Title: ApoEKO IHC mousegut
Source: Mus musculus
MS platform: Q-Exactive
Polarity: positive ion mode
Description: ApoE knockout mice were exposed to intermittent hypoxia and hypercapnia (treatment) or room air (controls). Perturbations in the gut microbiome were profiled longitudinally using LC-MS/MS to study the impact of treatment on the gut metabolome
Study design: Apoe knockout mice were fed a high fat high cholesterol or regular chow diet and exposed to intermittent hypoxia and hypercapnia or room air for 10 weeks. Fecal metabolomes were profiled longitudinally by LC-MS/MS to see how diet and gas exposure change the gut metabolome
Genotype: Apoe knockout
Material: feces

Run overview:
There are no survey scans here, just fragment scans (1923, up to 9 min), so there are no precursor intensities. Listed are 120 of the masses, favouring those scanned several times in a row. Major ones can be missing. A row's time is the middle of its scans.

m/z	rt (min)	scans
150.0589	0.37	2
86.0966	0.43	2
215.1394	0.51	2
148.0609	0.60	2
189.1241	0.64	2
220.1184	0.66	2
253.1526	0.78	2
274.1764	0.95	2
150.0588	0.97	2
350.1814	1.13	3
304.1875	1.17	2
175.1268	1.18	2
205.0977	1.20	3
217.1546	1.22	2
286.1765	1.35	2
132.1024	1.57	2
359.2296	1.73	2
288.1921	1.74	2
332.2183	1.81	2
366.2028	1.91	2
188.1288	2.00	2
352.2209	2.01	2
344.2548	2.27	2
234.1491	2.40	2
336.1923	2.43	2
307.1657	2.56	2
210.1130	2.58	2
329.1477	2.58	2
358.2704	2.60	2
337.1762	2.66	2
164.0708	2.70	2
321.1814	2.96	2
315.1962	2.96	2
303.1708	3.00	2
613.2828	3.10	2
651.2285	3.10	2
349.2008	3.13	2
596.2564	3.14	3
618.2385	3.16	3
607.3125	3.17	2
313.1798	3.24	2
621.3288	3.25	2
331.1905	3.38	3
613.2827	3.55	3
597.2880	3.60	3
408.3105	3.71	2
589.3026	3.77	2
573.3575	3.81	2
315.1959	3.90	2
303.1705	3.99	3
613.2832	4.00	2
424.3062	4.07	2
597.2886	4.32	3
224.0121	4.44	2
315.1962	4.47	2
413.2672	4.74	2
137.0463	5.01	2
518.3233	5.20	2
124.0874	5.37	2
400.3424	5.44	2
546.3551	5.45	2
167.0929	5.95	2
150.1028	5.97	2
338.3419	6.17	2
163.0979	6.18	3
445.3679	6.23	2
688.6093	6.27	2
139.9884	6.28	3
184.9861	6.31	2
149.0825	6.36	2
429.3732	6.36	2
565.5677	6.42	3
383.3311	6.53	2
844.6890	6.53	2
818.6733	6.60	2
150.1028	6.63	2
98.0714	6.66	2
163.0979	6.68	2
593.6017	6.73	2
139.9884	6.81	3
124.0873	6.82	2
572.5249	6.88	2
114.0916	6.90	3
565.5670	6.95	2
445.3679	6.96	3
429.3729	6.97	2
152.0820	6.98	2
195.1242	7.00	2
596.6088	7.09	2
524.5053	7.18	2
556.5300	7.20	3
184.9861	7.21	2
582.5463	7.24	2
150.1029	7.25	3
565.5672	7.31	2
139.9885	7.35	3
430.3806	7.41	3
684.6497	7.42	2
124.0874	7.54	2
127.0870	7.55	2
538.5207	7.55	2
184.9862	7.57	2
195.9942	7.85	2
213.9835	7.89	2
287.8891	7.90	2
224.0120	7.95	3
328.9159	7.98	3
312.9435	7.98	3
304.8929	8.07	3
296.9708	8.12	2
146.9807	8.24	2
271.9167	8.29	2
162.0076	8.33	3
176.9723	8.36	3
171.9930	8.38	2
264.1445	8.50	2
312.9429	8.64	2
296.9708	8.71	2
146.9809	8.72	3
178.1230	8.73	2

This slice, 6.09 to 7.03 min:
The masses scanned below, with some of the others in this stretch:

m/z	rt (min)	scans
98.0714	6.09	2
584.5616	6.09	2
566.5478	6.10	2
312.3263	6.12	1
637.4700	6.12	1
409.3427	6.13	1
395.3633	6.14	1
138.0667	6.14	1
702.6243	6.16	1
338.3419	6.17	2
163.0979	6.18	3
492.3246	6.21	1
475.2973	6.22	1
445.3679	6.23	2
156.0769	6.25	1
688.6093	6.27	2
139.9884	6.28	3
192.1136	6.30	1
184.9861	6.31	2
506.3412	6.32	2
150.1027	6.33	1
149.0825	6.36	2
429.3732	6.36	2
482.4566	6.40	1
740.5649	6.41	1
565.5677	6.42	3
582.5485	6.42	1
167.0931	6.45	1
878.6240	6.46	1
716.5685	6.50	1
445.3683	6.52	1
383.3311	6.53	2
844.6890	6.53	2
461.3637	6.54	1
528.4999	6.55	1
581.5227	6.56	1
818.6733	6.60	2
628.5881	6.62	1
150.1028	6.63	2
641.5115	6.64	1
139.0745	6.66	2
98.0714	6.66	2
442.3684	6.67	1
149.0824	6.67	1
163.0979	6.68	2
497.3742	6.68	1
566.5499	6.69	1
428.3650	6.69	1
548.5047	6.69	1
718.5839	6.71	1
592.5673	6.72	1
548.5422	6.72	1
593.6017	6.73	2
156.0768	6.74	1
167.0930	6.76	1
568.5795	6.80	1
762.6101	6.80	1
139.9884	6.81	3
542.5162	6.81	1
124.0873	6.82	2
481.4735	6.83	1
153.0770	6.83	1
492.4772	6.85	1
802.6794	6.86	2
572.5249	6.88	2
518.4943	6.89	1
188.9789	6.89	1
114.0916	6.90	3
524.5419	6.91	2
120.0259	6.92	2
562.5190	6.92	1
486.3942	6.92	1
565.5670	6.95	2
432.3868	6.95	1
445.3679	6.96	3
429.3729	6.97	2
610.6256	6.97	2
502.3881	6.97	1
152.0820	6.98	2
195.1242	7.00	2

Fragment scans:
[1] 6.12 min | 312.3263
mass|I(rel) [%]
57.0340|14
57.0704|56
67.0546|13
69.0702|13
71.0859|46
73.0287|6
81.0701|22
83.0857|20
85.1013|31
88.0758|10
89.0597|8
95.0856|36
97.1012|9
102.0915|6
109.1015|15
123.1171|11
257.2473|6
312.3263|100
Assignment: Ion C20H42NO+, likely [M+H]+ of C20H41NO; structure open.
Peak assignments: 57.0340 C3H5O+; 57.0704 C4H9+; 67.0546 C5H7+; 69.0702 C5H9+; 71.0859 C5H11+; 81.0701 C6H9+; 83.0857 C6H11+; 85.1013 C6H13+; 88.0758 C4H10NO+; 95.0856 C7H11+; 97.1012 C7H13+; 102.0915 C5H12NO+; 109.1015 C8H13+; 123.1171 C9H15+; 312.3263 precursor

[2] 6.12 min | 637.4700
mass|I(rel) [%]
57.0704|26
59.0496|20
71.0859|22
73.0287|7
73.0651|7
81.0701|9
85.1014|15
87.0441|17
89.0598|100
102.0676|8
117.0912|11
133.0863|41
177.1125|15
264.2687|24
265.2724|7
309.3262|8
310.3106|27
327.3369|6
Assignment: Fragments with one fitting formula: 133.0863 C6H13O3+, 117.0912 C6H13O2+, 89.0598 C4H9O2+, 87.0441 C4H7O2+, 85.1014 C6H13+, 81.0701 C6H9+, 73.0651 C4H9O+, 73.0287 C3H5O2+, 71.0859 C5H11+, 59.0496 C3H7O+, 57.0704 C4H9+. No formula scored well. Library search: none.

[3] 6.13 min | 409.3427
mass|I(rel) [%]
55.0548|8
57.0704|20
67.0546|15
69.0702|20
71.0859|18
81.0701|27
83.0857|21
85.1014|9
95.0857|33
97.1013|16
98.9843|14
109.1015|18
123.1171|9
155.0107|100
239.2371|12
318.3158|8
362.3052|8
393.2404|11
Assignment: Composition C24H45N2O3+; not identified further.
Peak assignments: 55.0548 C4H7+; 57.0704 C4H9+; 67.0546 C5H7+; 69.0702 C5H9+; 71.0859 C5H11+; 81.0701 C6H9+; 83.0857 C6H11+; 85.1014 C6H13+; 95.0857 C7H11+; 97.1013 C7H13+; 109.1015 C8H13+; 123.1171 C9H15+; 239.2371 C16H31O+; 318.3158 C22H40N+ loss of C2H5NO3; 362.3052 C23H40NO2+ loss of CH5NO

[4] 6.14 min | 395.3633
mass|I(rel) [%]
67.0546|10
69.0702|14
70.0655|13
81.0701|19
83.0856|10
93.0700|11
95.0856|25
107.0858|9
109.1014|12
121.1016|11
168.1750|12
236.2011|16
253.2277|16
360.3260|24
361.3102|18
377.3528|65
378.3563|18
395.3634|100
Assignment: Ion formula probably C24H47N2O2+.
Peak assignments: 67.0546 C5H7+; 69.0702 C5H9+; 70.0655 C4H8N+; 81.0701 C6H9+; 83.0856 C6H11+; 93.0700 C7H9+; 95.0856 C7H11+; 107.0858 C8H11+; 109.1014 C8H13+; 121.1016 C9H13+; 168.1750 C11H22N+; 236.2011 C15H26NO+; 253.2277 C15H29N2O+; 360.3260 C24H42NO+ loss of H2O + NH3; 377.3528 C24H45N2O+ loss of H2O; 395.3634 precursor

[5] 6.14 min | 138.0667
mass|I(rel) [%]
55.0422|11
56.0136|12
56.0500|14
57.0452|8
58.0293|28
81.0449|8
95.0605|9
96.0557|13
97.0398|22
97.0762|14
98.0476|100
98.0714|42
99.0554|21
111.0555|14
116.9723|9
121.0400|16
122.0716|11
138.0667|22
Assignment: Ion formula probably C6H8N3O+. Another ion of the same compound would help confirm this.
Peak assignments: 56.0136 C2H2NO+ loss of C4H6N2; 56.0500 C3H6N+ loss of C3H2N2O; 57.0452 C2H5N2+ loss of C4H3NO; 58.0293 C2H4NO+ loss of C4H4N2; 81.0449 C4H5N2+ loss of C2H3NO; 95.0605 C5H7N2+ loss of HNCO; 96.0557 C4H6N3+ loss of C2H2O; 97.0398 C4H5N2O+ loss of C2H3N; 99.0554 C4H7N2O+ loss of C2HN; 111.0555 C5H7N2O+ loss of HCN; 121.0400 C6H5N2O+ loss of NH3; 138.0667 precursor

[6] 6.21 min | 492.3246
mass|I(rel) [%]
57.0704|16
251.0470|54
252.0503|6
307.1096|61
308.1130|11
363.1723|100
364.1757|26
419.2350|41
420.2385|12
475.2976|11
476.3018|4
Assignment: Tentatively bis(2,4-ditert-butylphenyl) hydrogen phosphate, CC(C)(C)c1ccc(OP(=O)(O)Oc2ccc(C(C)(C)C)cc2C(C)(C)C)c(C(C)(C)C)c1 (C28H43O4P, [M+NH4]+).
Structure candidates for C28H43O4P [M+NH4]+, most likely first: bis(2,4-ditert-butylphenyl) hydrogen phosphate, CC(C)(C)c1ccc(OP(=O)(O)Oc2ccc(C(C)(C)C)cc2C(C)(C)C)c(C(C)(C)C)c1, p=0.64; bis(2,6-ditert-butylphenyl) hydrogen phosphate, CC(C)(C)c1cccc(C(C)(C)C)c1OP(=O)(O)Oc1c(C(C)(C)C)cccc1C(C)(C)C, p=0.04; bis(3,5-ditert-butylphenyl) hydrogen phosphate, CC(C)(C)c1cc(OP(=O)(O)Oc2cc(C(C)(C)C)cc(C(C)(C)C)c2)cc(C(C)(C)C)c1, p=0.03; not listed, p=0.29
Peak assignments: 57.0704 C4H9+; 251.0470 C12H12O4P+; 307.1096 C16H20O4P+; 363.1723 C20H28O4P+; 419.2350 C24H36O4P+ loss of C4H11N; 475.2976 C28H44O4P+ loss of NH3

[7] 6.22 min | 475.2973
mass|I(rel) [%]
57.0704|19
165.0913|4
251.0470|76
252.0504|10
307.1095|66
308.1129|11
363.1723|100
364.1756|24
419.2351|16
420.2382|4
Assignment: Elutes with scan 6, and the two masses fit one molecule, C28H43O4P, as [M+NH4]+ there and [M+H]+ here. The ion is then C28H44O4P+.
Peak assignments: 57.0704 C4H9+; 251.0470 C12H12O4P+; 307.1095 C16H20O4P+; 363.1723 C20H28O4P+; 419.2351 C24H36O4P+ loss of C4H8

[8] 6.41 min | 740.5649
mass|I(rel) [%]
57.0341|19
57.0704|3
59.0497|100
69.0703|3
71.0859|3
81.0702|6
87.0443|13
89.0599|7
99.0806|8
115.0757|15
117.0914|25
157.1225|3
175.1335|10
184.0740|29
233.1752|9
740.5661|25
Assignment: [M+Na]+ of HexCer 34:0;O3, C40H79NO9. Another ion of the same compound would help confirm this.
Peak assignments: 57.0341 C3H5O+; 59.0497 C3H7O+; 81.0702 C6H9+; 87.0443 C4H7O2+; 99.0806 C6H11O+; 115.0757 C6H11O2+; 117.0914 C6H13O2+; 175.1335 C9H19O3+; 233.1752 C12H25O4+; 740.5661 precursor

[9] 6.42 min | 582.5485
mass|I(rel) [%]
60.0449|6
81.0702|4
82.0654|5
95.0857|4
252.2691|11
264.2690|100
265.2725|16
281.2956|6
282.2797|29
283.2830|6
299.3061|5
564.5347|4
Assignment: Probably Cer 36:1;O3, C36H71NO4, as [M+H]+.
Peak assignments: 60.0449 C2H6NO+; 82.0654 C5H8N+; 252.2691 C17H34N+; 264.2690 C18H34N+; 282.2797 C18H36NO+

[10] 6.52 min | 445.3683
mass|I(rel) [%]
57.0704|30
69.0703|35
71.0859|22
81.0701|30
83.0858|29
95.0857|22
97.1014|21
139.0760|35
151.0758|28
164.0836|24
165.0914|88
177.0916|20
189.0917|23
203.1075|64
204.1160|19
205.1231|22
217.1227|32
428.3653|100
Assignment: Composition C29H49O3+; not identified further.
Peak assignments: 57.0704 C4H9+; 69.0703 C5H9+; 71.0859 C5H11+; 81.0701 C6H9+; 83.0858 C6H11+; 95.0857 C7H11+; 97.1014 C7H13+; 139.0760 C8H11O2+; 151.0758 C9H11O2+; 164.0836 C10H12O2+•; 165.0914 C10H13O2+; 177.0916 C11H13O2+; 189.0917 C12H13O2+; 203.1075 C13H15O2+; 205.1231 C13H17O2+; 217.1227 C14H17O2+; 428.3653 C29H48O2+•

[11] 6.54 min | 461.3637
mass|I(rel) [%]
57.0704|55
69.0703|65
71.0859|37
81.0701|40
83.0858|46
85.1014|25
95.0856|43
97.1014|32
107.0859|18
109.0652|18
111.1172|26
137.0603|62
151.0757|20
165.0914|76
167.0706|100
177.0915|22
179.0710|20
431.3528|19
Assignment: Ion formula probably C29H49O4+.
Peak assignments: 57.0704 C4H9+; 69.0703 C5H9+; 71.0859 C5H11+; 81.0701 C6H9+; 83.0858 C6H11+; 85.1014 C6H13+; 95.0856 C7H11+; 97.1014 C7H13+; 107.0859 C8H11+; 109.0652 C7H9O+; 111.1172 C8H15+; 137.0603 C8H9O2+; 151.0757 C9H11O2+; 165.0914 C10H13O2+; 167.0706 C9H11O3+; 177.0915 C11H13O2+; 179.0710 C10H11O3+; 431.3528 C28H47O3+ loss of CH2O

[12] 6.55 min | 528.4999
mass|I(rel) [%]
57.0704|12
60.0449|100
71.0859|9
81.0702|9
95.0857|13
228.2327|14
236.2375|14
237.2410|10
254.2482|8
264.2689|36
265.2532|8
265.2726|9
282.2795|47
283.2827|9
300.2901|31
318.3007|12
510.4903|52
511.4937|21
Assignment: Ion C32H66NO4+, likely [M+H]+ of C32H65NO4; structure open.
Peak assignments: 57.0704 C4H9+; 60.0449 C2H6NO+; 71.0859 C5H11+; 81.0702 C6H9+; 95.0857 C7H11+; 228.2327 C14H30NO+; 236.2375 C16H30N+; 254.2482 C16H32NO+; 264.2689 C18H34N+; 265.2532 C18H33O+; 282.2795 C18H36NO+; 300.2901 C18H38NO2+; 318.3007 C18H40NO3+; 510.4903 C32H64NO3+ loss of H2O

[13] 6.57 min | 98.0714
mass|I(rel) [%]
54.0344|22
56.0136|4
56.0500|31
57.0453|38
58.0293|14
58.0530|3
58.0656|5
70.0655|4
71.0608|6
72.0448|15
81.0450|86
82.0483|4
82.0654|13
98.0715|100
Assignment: Composition C4H8N3+; not identified further.
Peak assignments: 54.0344 C3H4N+ loss of CH4N2; 56.0500 C3H6N+ loss of CH2N2; 57.0453 C2H5N2+ loss of C2H3N; 58.0656 C3H8N+ loss of CN2; 71.0608 C3H7N2+ loss of HCN; 81.0450 C4H5N2+ loss of NH3; 98.0715 precursor

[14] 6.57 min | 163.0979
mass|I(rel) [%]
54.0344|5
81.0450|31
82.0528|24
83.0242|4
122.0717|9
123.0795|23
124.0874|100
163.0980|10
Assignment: Composition C8H11N4+; not identified further.
Peak assignments: 54.0344 C3H4N+; 81.0450 C4H5N2+ loss of C4H6N2; 122.0717 C6H8N3+ loss of C2H3N; 123.0795 C6H9N3+•; 124.0874 C6H10N3+ loss of C2HN; 163.0980 precursor

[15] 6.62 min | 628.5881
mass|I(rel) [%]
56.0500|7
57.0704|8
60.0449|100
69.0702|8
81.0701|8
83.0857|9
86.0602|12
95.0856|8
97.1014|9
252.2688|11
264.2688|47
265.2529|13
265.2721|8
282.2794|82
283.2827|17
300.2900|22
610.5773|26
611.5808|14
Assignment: Composition C38H78NO5+; not identified further. Likely class: Sphingolipids.
Peak assignments: 56.0500 C3H6N+; 57.0704 C4H9+; 60.0449 C2H6NO+; 69.0702 C5H9+; 81.0701 C6H9+; 83.0857 C6H11+; 86.0602 C4H8NO+; 95.0856 C7H11+; 97.1014 C7H13+; 252.2688 C17H34N+; 264.2688 C18H34N+; 265.2529 C18H33O+; 282.2794 C18H36NO+; 300.2900 C18H38NO2+; 610.5773 C38H76NO4+ loss of H2O

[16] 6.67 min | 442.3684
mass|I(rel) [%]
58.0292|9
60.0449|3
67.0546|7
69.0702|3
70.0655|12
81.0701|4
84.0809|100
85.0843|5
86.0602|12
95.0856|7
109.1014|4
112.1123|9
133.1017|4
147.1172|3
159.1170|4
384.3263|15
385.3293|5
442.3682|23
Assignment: Ion C29H48NO2+, likely [M+H]+ of C29H47NO2; structure open.
Structure candidates for C29H47NO2 [M+H]+, most likely first: COC1CCC2(C)C(CCC3C4CCC5(CC(C)=C4CC32)OC2CC(C)CNC2C5C)C1, p=0.15; CC(CC1CCCCN(C)C1=O)C1CCC2C3CC=C4CC(O)CCC4(C)C3CCC12C, p=0.10; CCN1CCCC(CC(C)C2CCC3C4CC=C5CC(O)CCC5(C)C4CCC23C)C1=O, p=0.06; CC1=C2CC3C(CCC4CC(C)CCC43C)C2CCC2(C1)OC1CC(C)CN(O)C1C2C, p=0.04; CC(=O)OC1CCC2(C)C(=CCC3C2CCC2(C)C(C(C)C4CCC(C)CN4)CCC32)C1 (in silico), p=0.03; not listed, p=0.62
Peak assignments: 58.0292 C2H4NO+; 67.0546 C5H7+; 70.0655 C4H8N+; 84.0809 C5H10N+; 86.0602 C4H8NO+; 95.0856 C7H11+; 112.1123 C7H14N+; 133.1017 C10H13+; 384.3263 C26H42NO+ loss of C3H6O; 442.3682 precursor

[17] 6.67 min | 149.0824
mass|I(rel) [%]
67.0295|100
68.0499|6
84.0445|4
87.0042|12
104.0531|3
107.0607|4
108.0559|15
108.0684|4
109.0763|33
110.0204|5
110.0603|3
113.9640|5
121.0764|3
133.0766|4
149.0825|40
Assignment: Composition C7H9N4+; not identified further.
Structure candidates for C7H8N4 [M+H]+, most likely first: (2,6-dimethylpyrimidin-4-yl)cyanamide, Cc1cc(NC#N)nc(C)n1, p=0.08; Cc1nc(C)nc(CC#N)n1 (in silico), p=0.03; not listed, p=0.89
Peak assignments: 67.0295 C3H3N2+ loss of C4H6N2; 68.0499 C4H6N+ loss of C3H3N3; 108.0559 C5H6N3+ loss of C2H3N; 109.0763 C6H9N2+ loss of CN2; 149.0825 precursor

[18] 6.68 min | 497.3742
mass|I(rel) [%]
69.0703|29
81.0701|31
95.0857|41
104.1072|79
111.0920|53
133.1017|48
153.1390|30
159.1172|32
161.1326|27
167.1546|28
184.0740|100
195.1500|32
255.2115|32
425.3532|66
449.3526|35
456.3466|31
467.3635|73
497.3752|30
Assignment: Precursor loses CH2O to 467.3635. Fragments with one fitting formula: 167.1546 C10H19N2+, 161.1326 C12H17+, 159.1172 C12H15+, 153.1390 C9H17N2+, 133.1017 C10H13+, 111.0920 C6H11N2+, 104.1072 C5H14NO+, 95.0857 C7H11+, 81.0701 C6H9+, 69.0703 C5H9+. No formula scored well. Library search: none.

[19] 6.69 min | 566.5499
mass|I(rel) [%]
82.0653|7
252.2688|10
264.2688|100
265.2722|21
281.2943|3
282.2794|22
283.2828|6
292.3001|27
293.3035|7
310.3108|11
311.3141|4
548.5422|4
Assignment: Cer 18:1;O2/18:0, C36H71NO3, [M+H]+; ceramide by its class-specific fragments.
Peak assignments: 82.0653 C5H8N+; 252.2688 C17H34N+; 264.2688 C18H34N+; 282.2794 C18H36NO+; 292.3001 C20H38N+; 310.3108 C20H40NO+

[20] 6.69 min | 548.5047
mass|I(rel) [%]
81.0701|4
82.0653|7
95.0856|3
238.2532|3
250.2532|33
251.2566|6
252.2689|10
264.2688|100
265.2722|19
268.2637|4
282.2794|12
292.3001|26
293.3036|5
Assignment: Level 3: Cer 35:3;O2 | C35H65NO3 | [M+H]+. Sum composition; the individual chains are not resolved.
Peak assignments: 82.0653 C5H8N+; 250.2532 C17H32N+; 252.2689 C17H34N+; 264.2688 C18H34N+; 282.2794 C18H36NO+; 292.3001 C20H38N+

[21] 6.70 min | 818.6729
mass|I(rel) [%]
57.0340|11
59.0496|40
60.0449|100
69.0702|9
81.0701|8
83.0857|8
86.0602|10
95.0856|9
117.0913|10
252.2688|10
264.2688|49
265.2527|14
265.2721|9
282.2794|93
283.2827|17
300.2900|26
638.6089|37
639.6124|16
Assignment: Ion C46H92NO10+, likely [M+H]+ of C46H91NO10; structure open.
Peak assignments: 57.0340 C3H5O+; 59.0496 C3H7O+; 60.0449 C2H6NO+; 69.0702 C5H9+; 81.0701 C6H9+; 83.0857 C6H11+; 86.0602 C4H8NO+; 95.0856 C7H11+; 117.0913 C6H13O2+; 252.2688 C17H34N+; 264.2688 C18H34N+; 265.2527 C18H33O+; 282.2794 C18H36NO+; 300.2900 C18H38NO2+; 638.6089 C40H80NO4+

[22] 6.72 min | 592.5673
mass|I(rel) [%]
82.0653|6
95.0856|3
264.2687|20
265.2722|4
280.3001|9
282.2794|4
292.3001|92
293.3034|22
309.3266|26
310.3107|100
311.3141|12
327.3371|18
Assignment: Level 3: C38H73NO3 | [M+H]+ | Cer 20:1;O2/18:1 or isomer. Double-bond positions are not determined.
Peak assignments: 95.0856 C7H11+; 264.2687 C18H34N+; 280.3001 C19H38N+; 282.2794 C18H36NO+; 292.3001 C20H38N+; 310.3107 C20H40NO+

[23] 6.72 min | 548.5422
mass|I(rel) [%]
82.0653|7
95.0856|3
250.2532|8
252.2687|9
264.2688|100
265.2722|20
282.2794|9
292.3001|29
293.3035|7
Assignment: The fragments point to ceramide: Cer 18:1;O2/18:0, C36H71NO3, [M+H-H2O]+. Double-bond positions are not determined.
Peak assignments: 82.0653 C5H8N+; 250.2532 C17H32N+; 252.2687 C17H34N+; 264.2688 C18H34N+; 282.2794 C18H36NO+; 292.3001 C20H38N+

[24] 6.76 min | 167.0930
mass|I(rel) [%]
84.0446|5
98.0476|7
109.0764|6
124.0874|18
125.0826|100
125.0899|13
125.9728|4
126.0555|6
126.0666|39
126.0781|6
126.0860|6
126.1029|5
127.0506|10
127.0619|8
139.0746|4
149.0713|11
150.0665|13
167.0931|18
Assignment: Composition C7H11N4O+; not identified further.
Peak assignments: 84.0446 C4H6NO+ loss of C3H5N3; 109.0764 C6H9N2+ loss of CH2N2O; 124.0874 C6H10N3+ loss of HNCO; 125.0826 C5H9N4+ loss of C2H2O; 126.0666 C5H8N3O+ loss of C2H3N; 127.0619 C4H7N4O+ loss of C3H4; 150.0665 C7H8N3O+ loss of NH3; 167.0931 precursor

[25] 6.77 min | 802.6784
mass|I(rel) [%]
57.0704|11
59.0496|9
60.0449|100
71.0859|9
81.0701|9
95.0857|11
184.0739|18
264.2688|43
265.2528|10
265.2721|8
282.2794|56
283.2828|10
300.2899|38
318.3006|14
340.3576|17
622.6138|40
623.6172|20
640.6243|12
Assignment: Ion C46H92NO9+, likely [M+H]+ of C46H91NO9; structure open. Likely class: Fatty Acyls.
Peak assignments: 57.0704 C4H9+; 59.0496 C3H7O+; 60.0449 C2H6NO+; 71.0859 C5H11+; 81.0701 C6H9+; 95.0857 C7H11+; 264.2688 C18H34N+; 265.2528 C18H33O+; 282.2794 C18H36NO+; 300.2899 C18H38NO2+; 318.3006 C18H40NO3+; 340.3576 C22H46NO+; 622.6138 C40H80NO3+; 640.6243 C40H82NO4+

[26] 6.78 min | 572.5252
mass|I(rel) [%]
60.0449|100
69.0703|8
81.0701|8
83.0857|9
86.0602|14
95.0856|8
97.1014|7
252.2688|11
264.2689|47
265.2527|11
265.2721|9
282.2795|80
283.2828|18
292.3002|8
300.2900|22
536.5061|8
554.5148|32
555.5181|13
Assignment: Composition C34H70NO5+; not identified further. Likely class: Sphingolipids.
Peak assignments: 60.0449 C2H6NO+; 69.0703 C5H9+; 81.0701 C6H9+; 83.0857 C6H11+; 86.0602 C4H8NO+; 95.0856 C7H11+; 97.1014 C7H13+; 252.2688 C17H34N+; 264.2689 C18H34N+; 265.2527 C18H33O+; 282.2795 C18H36NO+; 292.3002 C20H38N+; 300.2900 C18H38NO2+; 536.5061 C34H66NO3+ loss of 2 H2O; 554.5148 C34H68NO4+ loss of H2O

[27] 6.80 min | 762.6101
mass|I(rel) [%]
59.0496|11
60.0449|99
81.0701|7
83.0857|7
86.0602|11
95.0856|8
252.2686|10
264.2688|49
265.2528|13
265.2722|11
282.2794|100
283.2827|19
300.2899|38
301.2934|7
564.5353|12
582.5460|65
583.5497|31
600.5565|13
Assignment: Ion C42H84NO10+, likely [M+H]+ of C42H83NO10; structure open.
Peak assignments: 59.0496 C3H7O+; 60.0449 C2H6NO+; 81.0701 C6H9+; 83.0857 C6H11+; 86.0602 C4H8NO+; 95.0856 C7H11+; 252.2686 C17H34N+; 264.2688 C18H34N+; 265.2528 C18H33O+; 282.2794 C18H36NO+; 300.2899 C18H38NO2+; 564.5353 C36H70NO3+; 582.5460 C36H72NO4+; 600.5565 C36H74NO5+

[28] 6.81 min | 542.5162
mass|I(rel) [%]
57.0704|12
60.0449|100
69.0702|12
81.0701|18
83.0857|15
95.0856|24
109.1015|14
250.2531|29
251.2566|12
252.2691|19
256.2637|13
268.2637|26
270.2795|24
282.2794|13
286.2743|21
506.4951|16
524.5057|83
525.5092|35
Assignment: Ion C33H68NO4+, likely [M+H]+ of C33H67NO4; structure open. Likely class: Sphingolipids.
Peak assignments: 57.0704 C4H9+; 60.0449 C2H6NO+; 69.0702 C5H9+; 81.0701 C6H9+; 83.0857 C6H11+; 95.0856 C7H11+; 109.1015 C8H13+; 250.2531 C17H32N+; 252.2691 C17H34N+; 256.2637 C16H34NO+; 268.2637 C17H34NO+; 270.2795 C17H36NO+; 282.2794 C18H36NO+; 286.2743 C17H36NO2+; 506.4951 C33H64NO2+ loss of 2 H2O; 524.5057 C33H66NO3+ loss of H2O

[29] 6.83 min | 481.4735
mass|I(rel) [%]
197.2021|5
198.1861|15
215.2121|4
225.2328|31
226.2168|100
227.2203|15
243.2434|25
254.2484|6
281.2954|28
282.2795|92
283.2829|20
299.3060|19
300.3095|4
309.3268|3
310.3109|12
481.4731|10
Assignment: Ion C30H61N2O2+, likely [M+H]+ of C30H60N2O2; structure open.
Structure candidates for C30H60N2O2 [M+H]+, most likely first: CCCCCCCCCCCCCCCC(=O)NCCNC(=O)CCCCCCCCCCC (in silico), p=0.18; not listed, p=0.82
Peak assignments: 197.2021 C12H25N2+; 198.1861 C12H24NO+; 225.2328 C14H29N2+; 226.2168 C14H28NO+; 243.2434 C14H31N2O+; 254.2484 C16H32NO+; 281.2954 C18H37N2+; 282.2795 C18H36NO+; 299.3060 C18H39N2O+; 310.3109 C20H40NO+; 481.4731 precursor

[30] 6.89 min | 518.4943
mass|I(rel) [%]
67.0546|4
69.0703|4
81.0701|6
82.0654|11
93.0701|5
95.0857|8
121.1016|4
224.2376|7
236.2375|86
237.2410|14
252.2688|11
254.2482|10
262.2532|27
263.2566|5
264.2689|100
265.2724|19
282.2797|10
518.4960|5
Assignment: ceramide; Cer 34:2;O2; C34H65NO3; [M+H-H2O]+.
Peak assignments: 81.0701 C6H9+; 82.0654 C5H8N+; 93.0701 C7H9+; 95.0857 C7H11+; 121.1016 C9H13+; 224.2376 C15H30N+; 236.2375 C16H30N+; 252.2688 C17H34N+; 254.2482 C16H32NO+; 262.2532 C18H32N+; 264.2689 C18H34N+; 282.2797 C18H36NO+; 518.4960 precursor

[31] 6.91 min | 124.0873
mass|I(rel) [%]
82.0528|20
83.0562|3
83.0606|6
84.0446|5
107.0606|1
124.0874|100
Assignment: Composition C6H10N3+; not identified further.
Peak assignments: 83.0606 C4H7N2+ loss of C2H3N; 107.0606 C6H7N2+ loss of NH3; 124.0874 precursor

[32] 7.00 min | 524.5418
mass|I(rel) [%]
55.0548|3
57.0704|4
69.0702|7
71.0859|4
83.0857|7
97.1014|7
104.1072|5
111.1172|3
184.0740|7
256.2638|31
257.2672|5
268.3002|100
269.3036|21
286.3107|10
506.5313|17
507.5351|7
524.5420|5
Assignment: Ion C34H70NO2+, likely [M+H]+ of C34H69NO2; structure open.
Structure candidates for C34H69NO2 [M+H]+, most likely first: N-[(2S,3R)-3-hydroxyoctadecan-2-yl]hexadecanamide, CCCCCCCCCCCCCCCC(=O)NC(C)C(O)CCCCCCCCCCCCCCC, p=0.28; not listed, p=0.72
Peak assignments: 57.0704 C4H9+; 69.0702 C5H9+; 83.0857 C6H11+; 97.1014 C7H13+; 104.1072 C5H14NO+; 256.2638 C16H34NO+; 268.3002 C18H38N+; 286.3107 C18H40NO+; 506.5313 C34H68NO+ loss of H2O; 524.5420 precursor

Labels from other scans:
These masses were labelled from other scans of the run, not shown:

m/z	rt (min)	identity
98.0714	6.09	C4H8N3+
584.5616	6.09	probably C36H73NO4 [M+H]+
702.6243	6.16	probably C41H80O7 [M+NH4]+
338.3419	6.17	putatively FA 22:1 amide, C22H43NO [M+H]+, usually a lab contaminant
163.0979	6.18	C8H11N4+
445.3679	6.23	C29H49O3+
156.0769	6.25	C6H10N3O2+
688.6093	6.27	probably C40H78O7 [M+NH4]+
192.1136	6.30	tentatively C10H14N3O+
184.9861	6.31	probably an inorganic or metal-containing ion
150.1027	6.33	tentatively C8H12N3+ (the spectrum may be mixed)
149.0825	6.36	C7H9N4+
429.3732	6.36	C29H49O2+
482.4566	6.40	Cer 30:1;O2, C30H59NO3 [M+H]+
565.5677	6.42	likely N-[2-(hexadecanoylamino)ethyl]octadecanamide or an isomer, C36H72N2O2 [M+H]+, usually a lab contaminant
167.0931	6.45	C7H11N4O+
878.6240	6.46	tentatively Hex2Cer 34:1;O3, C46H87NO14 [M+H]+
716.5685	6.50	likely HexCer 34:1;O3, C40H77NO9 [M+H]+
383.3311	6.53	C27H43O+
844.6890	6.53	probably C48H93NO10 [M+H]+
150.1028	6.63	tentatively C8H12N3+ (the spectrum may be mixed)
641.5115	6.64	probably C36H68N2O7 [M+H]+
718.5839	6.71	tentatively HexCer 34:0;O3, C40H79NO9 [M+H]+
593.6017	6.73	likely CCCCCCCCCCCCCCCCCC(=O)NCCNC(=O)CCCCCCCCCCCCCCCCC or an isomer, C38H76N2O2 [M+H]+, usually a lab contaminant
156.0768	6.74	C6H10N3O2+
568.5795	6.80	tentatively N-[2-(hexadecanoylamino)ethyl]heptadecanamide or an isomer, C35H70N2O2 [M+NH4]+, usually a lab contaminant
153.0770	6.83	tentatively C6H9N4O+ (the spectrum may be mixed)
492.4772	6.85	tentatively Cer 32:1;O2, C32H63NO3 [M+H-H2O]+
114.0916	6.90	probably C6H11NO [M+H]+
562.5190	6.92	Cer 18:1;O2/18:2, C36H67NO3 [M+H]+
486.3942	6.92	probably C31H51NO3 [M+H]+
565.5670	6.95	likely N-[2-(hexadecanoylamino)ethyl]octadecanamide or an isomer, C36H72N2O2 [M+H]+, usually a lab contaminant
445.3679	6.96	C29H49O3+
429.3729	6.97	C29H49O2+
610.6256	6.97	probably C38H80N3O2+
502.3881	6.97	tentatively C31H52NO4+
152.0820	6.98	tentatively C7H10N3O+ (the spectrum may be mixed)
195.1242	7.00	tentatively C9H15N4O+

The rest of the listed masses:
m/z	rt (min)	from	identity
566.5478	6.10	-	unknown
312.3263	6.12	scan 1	probably C20H41NO [M+H]+
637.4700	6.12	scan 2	unknown
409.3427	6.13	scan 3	C24H45N2O3+
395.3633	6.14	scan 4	tentatively C24H47N2O2+
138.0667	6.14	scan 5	tentatively C6H8N3O+
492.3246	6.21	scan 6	tentatively bis(2,4-ditert-butylphenyl) hydrogen phosphate, C28H43O4P [M+NH4]+, usually a lab contaminant
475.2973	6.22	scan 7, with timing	probably [M+H]+ of the molecule that gives 492.3246 (C28H43O4P), usually a lab contaminant
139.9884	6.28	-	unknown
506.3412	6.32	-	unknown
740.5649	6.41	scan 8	likely HexCer 34:0;O3, C40H79NO9 [M+Na]+
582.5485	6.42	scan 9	likely Cer 36:1;O3, C36H71NO4 [M+H]+
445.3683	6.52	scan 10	C29H49O3+
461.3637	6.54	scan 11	tentatively C29H49O4+
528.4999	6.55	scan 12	probably C32H65NO4 [M+H]+
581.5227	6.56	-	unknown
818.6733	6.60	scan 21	probably C46H91NO10 [M+H]+
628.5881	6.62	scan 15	C38H78NO5+
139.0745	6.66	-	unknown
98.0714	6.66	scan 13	C4H8N3+
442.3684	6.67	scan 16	probably C29H47NO2 [M+H]+
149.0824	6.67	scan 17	C7H9N4+
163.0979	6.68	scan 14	C8H11N4+
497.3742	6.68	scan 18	unknown
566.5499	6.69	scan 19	Cer 18:1;O2/18:0, C36H71NO3 [M+H]+
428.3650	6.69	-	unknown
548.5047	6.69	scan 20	Cer 35:3;O2, C35H65NO3 [M+H]+
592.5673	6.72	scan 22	tentatively Cer 20:1;O2/18:1 or an isomer, C38H73NO3 [M+H]+
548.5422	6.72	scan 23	Cer 18:1;O2/18:0, C36H71NO3 [M+H-H2O]+
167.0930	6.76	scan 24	C7H11N4O+
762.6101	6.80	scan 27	probably C42H83NO10 [M+H]+
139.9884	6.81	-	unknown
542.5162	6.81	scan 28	probably C33H67NO4 [M+H]+
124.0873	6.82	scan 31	C6H10N3+
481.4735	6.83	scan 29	probably C30H60N2O2 [M+H]+
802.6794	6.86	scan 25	probably C46H91NO9 [M+H]+
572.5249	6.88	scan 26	C34H70NO5+
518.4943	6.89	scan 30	Cer 34:2;O2, C34H65NO3 [M+H-H2O]+
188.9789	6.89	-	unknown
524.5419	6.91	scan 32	probably C34H69NO2 [M+H]+
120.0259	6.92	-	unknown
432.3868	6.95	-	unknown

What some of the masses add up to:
- At 6.21 min, 2 masses probably come from one molecule, tentatively bis(2,4-ditert-butylphenyl) hydrogen phosphate (C28H43O4P), usually a lab contaminant: 492.3246 [M+NH4]+ and 475.2973 [M+H]+.